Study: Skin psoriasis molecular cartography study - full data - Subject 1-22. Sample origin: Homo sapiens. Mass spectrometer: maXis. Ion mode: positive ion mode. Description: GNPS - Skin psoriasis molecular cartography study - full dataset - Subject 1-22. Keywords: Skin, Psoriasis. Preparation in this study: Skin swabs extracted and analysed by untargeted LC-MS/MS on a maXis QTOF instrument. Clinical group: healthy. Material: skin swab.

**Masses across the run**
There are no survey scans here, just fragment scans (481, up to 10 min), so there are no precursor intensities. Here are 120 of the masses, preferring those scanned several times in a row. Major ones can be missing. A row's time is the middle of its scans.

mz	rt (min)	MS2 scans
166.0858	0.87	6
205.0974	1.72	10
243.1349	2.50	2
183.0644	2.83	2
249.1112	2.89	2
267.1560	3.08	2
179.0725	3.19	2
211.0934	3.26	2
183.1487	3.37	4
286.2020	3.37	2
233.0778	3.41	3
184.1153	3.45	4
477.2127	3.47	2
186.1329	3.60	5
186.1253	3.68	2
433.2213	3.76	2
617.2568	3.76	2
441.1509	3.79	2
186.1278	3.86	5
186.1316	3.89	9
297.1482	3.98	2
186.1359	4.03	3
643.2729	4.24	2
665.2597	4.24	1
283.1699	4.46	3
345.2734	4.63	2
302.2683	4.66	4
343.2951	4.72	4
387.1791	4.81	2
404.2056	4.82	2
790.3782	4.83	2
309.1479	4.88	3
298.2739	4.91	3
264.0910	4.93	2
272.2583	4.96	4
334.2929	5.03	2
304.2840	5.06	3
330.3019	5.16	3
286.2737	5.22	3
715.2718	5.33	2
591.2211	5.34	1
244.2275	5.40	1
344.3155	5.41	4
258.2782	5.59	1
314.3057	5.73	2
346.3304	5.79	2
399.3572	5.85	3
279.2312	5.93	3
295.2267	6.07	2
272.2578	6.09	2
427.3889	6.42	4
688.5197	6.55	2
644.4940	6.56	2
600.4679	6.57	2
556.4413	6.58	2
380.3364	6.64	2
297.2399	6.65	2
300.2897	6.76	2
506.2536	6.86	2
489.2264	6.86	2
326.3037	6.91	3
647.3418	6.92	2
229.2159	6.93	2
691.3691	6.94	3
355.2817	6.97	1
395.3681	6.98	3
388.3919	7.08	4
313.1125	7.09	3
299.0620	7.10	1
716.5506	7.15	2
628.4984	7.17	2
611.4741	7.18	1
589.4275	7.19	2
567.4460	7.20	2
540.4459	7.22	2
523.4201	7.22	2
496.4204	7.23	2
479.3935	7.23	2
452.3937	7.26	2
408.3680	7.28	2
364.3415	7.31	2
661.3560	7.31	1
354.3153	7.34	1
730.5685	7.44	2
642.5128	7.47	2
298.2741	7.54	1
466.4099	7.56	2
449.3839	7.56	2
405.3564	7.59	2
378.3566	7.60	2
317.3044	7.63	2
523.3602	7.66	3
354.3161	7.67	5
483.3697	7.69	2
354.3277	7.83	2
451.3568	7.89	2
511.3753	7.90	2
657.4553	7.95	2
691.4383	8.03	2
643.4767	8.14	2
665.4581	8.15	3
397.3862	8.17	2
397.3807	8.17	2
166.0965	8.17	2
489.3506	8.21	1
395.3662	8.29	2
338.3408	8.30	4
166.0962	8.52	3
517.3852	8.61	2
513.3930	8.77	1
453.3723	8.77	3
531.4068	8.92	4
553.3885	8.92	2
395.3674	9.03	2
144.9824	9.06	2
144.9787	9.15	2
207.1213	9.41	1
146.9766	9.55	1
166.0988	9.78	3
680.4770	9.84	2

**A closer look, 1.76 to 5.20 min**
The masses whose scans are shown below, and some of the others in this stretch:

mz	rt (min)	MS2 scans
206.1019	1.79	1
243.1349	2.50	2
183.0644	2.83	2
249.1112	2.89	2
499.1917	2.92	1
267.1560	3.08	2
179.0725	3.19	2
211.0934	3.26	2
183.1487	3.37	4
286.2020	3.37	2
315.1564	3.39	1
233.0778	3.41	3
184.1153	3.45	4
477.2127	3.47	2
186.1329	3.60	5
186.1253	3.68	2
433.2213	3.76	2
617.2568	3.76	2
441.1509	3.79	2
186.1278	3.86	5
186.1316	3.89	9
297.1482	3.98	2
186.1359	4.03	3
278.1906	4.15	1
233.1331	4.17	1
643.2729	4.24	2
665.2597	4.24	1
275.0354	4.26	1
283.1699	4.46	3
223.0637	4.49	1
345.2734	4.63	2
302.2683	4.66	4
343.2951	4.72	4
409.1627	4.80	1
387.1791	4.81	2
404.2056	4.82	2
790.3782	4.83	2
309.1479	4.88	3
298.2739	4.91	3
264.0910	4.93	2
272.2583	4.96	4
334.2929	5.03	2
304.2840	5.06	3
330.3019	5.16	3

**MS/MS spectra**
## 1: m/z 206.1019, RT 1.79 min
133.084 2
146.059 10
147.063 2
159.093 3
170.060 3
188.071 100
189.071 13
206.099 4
[M+H]+ of C11H12N2O2; best candidate, uncertain: Tryptophan, NC(Cc1c[nH]c2ccccc12)C(=O)O. The selected precursor is its M+1 isotope peak. Confidence 0.53.

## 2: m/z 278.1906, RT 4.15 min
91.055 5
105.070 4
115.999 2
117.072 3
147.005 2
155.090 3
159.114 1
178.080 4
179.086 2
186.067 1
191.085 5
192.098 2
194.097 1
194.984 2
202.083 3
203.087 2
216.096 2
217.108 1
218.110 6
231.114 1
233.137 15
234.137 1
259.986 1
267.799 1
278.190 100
The ion is C20H24N+. A better scan would help confirm this.

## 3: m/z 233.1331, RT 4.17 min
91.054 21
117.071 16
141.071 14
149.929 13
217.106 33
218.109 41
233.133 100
Best ion formula, uncertain: C18H17+. Confidence 0.52.
Peaks: m/z 91.054 C7H7+ | m/z 117.071 C9H9+ | m/z 141.071 C11H9+ | m/z 218.109 C17H14+• | m/z 233.133 C18H17+ (precursor)

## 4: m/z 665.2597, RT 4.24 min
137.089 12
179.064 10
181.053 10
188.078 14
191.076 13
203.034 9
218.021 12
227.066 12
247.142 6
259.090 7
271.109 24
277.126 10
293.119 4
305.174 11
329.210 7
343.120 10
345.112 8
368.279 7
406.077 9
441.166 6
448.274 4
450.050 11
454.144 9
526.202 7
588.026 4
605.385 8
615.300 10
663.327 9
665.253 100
The ion is C34H42NaO12+. This ion alone may not settle the call.

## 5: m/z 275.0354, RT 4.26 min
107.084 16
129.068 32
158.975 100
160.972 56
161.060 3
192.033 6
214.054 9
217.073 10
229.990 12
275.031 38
Likely inorganic or metal-containing ion. Confidence 0.80.

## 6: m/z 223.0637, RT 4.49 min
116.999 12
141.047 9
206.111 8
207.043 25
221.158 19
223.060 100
Likely metal adduct ion. A better scan would help confirm this. Confidence 0.71.

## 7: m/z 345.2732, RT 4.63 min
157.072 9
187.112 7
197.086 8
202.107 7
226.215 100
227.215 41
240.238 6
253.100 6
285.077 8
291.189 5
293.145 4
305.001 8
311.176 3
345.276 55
[M+H]+ of C18H36N2O4; a weak lead is CCCCCCCCCCCC(=O)NCCN(CCO)CC(=O)O or something close to it. A better scan would help confirm this. Confidence 0.64.
Peaks: m/z 187.112 C13H15O+ | m/z 202.107 C9H16NO4+ | m/z 226.215 C14H28NO+ | m/z 345.276 C18H37N2O4+ (precursor)

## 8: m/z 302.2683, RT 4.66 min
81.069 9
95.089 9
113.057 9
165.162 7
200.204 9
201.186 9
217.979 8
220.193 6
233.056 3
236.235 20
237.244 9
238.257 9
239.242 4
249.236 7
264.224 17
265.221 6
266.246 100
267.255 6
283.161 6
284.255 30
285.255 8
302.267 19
Best ion formula, uncertain: C17H36NO3+. Confidence 0.84.
Possible structures for C17H35NO3 [M+H]+ (probability): 0.12 2-dodecyl-5-(hydroxymethyl)pyrrolidine-3,4-diol, CCCCCCCCCCCCC1NC(CO)C(O)C1O | 0.05 2-(hydroxymethyl)-6-undecylpiperidine-3,4-diol, CCCCCCCCCCCC1CC(O)C(O)C(CO)N1 | 0.05 2-(1-hydroxytridecyl)pyrrolidine-3,4-diol, CCCCCCCCCCCCC(O)C1NCC(O)C1O | 0.78 none of these
Peaks: m/z 81.069 C6H9+ | m/z 201.186 C12H25O2+ | m/z 266.246 C17H32NO+ | m/z 302.267 C17H36NO3+ (precursor)

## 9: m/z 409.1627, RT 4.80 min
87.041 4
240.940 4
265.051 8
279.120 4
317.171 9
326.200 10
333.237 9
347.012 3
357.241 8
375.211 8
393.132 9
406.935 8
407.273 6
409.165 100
Best ion formula, uncertain: C22H26NaO6+. This ion alone may not settle the call.

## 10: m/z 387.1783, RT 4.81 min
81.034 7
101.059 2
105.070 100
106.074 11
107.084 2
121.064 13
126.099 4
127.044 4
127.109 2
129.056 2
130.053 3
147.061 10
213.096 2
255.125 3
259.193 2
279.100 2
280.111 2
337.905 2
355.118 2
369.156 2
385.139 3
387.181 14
Ion C22H27O6+, likely [M+H]+ of C22H26O6; structure open. A better scan would help confirm this. Confidence 0.77.
Possible structures for C22H26O6 [M+H]+ (probability): 0.42 Cc1ccc(C2OC3COC(c4ccc(C)cc4)OC3C(C(O)CO)O2)cc1 | 0.06 Cc1ccccc1C1OC2COC(c3ccccc3C)OC2C(C(O)CO)O1 | 0.03 Cc1ccc(C2OCC(C3OC(c4ccc(C)cc4)OC3C(O)CO)O2)cc1 | 0.03 Cc1ccc(C2OCC(C(O)C(O)C3COC(c4ccc(C)cc4)O3)O2)cc1 | 0.46 none of these
Peaks: m/z 81.034 C5H5O+ | m/z 105.070 C8H9+ | m/z 121.064 C8H9O+ | m/z 387.181 C22H27O6+ (precursor)

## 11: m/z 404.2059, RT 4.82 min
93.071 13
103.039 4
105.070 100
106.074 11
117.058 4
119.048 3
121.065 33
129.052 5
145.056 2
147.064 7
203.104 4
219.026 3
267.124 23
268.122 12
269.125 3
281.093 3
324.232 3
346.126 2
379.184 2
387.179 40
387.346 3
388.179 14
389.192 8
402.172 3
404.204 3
Elutes with scan 10, and together they fit one molecule, C22H26O6, as [M+H]+ there and [M+NH4]+ here. That would make the ion C22H30NO6+.
Possible structures for C22H26O6 [M+NH4]+ (probability): 0.47 Cc1ccc(C2OC3COC(c4ccc(C)cc4)OC3C(C(O)CO)O2)cc1 | 0.06 Cc1cccc(C2OC3COC(c4cccc(C)c4)OC3C(C(O)CO)O2)c1 | 0.05 Cc1ccccc1C1OC2COC(c3ccccc3C)OC2C(C(O)CO)O1 | 0.04 Cc1ccc(C2OCC(C3OC(c4ccc(C)cc4)OC3C(O)CO)O2)cc1 | 0.38 none of these
Peaks: m/z 93.071 C7H9+ | m/z 105.070 C8H9+ | m/z 121.065 C8H9O+ | m/z 147.064 C6H11O4+ | m/z 267.124 C14H19O5+ | m/z 387.179 C22H27O6+ | m/z 404.204 C22H30NO6+ (precursor)

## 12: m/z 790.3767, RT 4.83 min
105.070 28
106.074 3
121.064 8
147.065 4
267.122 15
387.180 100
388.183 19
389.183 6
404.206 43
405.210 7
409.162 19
Elutes with scan 10, and together they fit one molecule, C22H26O6, as [M+H]+ there and [2M+NH4]+ here. The ion is then C44H56NO12+.
Peaks: m/z 105.070 C8H9+ | m/z 121.064 C8H9O+ | m/z 267.122 C14H19O5+ | m/z 387.180 C22H27O6+ | m/z 404.206 C22H30NO6+ | m/z 409.162 C24H25O6+

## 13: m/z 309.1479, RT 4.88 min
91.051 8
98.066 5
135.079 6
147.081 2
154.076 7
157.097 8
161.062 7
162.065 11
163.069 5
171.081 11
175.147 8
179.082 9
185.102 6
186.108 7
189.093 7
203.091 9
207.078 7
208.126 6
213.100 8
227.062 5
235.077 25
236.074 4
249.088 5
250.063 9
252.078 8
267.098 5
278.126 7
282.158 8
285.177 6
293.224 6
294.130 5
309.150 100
Best ion formula, uncertain: C20H21O3+.

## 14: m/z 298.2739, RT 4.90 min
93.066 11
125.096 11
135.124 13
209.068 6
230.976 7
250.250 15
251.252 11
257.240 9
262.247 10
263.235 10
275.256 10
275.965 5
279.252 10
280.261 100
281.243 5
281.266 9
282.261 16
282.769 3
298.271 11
The ion is C18H36NO2+.

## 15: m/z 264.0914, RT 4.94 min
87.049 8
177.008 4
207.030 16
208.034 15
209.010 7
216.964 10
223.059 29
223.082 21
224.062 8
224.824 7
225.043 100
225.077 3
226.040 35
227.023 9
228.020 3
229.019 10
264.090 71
Likely siloxane background ion. Confidence 0.95.

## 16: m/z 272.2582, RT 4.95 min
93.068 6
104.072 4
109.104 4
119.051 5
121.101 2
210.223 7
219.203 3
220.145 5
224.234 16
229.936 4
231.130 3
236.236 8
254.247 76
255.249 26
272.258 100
Ion C16H34NO2+, likely [M+H]+ of C16H33NO2; structure open. A better scan would help confirm this. Confidence 0.92.
Peaks: m/z 104.072 C4H10NO2+ | m/z 236.236 C16H30N+ | m/z 254.247 C16H32NO+ | m/z 272.258 C16H34NO2+ (precursor)

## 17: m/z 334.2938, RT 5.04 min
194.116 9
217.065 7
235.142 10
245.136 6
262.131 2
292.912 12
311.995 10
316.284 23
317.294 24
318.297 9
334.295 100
Best ion formula, uncertain: C18H40NO4+. A better scan would help confirm this.

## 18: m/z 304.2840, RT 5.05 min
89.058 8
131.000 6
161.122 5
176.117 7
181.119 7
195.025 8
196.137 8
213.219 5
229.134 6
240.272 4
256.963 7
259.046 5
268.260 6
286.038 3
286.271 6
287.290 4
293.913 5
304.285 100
The ion is C17H38NO3+. A better scan would help confirm this.

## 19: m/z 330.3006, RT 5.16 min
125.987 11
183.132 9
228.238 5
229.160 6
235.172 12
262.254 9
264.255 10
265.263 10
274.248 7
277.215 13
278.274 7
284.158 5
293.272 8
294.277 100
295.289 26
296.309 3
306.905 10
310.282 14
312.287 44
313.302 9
Ion C19H40NO3+, likely [M+H]+ of C19H39NO3; structure open. Confidence 0.73.
Possible structures for C19H39NO3 [M+H]+ (probability): 0.11 3,4-dihydroxy-N-pentadecylbutanamide, CCCCCCCCCCCCCCCNC(=O)CC(O)CO | 0.11 Penaresidin A, CCC(C)C(O)CCCCCCCCCCC1NC(CO)C1O | 0.10 CCCCCCCCCCCCCCC(O)CC(=O)NCCO (in silico) | 0.68 none of these
Peaks: m/z 262.254 C18H32N+ | m/z 294.277 C19H36NO+ | m/z 312.287 C19H38NO2+

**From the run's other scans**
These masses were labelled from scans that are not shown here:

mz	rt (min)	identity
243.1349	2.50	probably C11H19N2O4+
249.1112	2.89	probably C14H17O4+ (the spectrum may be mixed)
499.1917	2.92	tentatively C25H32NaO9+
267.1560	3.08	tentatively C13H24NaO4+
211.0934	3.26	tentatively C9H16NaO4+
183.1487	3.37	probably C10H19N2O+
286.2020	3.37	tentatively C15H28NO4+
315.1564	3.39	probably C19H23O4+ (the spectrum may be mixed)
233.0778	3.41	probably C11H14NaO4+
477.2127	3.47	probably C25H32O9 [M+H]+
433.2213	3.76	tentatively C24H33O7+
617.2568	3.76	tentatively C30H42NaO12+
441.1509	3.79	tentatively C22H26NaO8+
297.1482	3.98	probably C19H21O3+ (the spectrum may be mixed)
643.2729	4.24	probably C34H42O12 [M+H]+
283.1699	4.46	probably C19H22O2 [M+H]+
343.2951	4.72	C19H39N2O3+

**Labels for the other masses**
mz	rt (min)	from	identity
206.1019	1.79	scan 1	perhaps an isotope peak of C11H13N2O2+
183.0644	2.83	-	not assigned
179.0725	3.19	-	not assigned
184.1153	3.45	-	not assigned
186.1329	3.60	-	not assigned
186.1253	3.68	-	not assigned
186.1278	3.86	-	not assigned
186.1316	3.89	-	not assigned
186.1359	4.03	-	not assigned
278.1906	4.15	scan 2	probably C20H24N+
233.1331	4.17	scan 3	tentatively C18H17+
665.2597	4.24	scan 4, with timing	probably [M+Na]+ of the molecule that gives 643.2729 (C34H42O12)
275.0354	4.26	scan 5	probably an inorganic or metal-containing ion
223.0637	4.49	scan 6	probably a metal adduct ion
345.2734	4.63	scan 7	tentatively CCCCCCCCCCCC(=O)NCCN(CCO)CC(=O)O or an isomer, C18H36N2O4 [M+H]+, usually a lab contaminant
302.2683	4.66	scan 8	tentatively C17H36NO3+
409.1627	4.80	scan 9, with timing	probably [M+Na]+ of the molecule that gives 387.1791 (C22H26O6)
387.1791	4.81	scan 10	probably C22H26O6 [M+H]+
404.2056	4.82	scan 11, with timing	probably [M+NH4]+ of the molecule that gives 387.1791 (C22H26O6)
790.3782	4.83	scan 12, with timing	probably [2M+NH4]+ of the molecule that gives 387.1791 (C22H26O6)
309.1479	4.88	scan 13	tentatively C20H21O3+
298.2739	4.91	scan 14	probably C18H36NO2+
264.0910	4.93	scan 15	probably a siloxane background ion
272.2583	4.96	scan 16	probably C16H33NO2 [M+H]+
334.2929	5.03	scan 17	tentatively C18H40NO4+
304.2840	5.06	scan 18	probably C17H38NO3+
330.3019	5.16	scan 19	probably C19H39NO3 [M+H]+

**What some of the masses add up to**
- At 4.24 min, 2 masses probably come from one molecule, C34H42O12: 643.2729 [M+H]+ and 665.2597 [M+Na]+.
- At 4.81 min, 4 masses probably come from one molecule, C22H26O6: 387.1791 [M+H]+, 409.1627 [M+Na]+, 404.2056 [M+NH4]+ and 790.3782 [2M+NH4]+.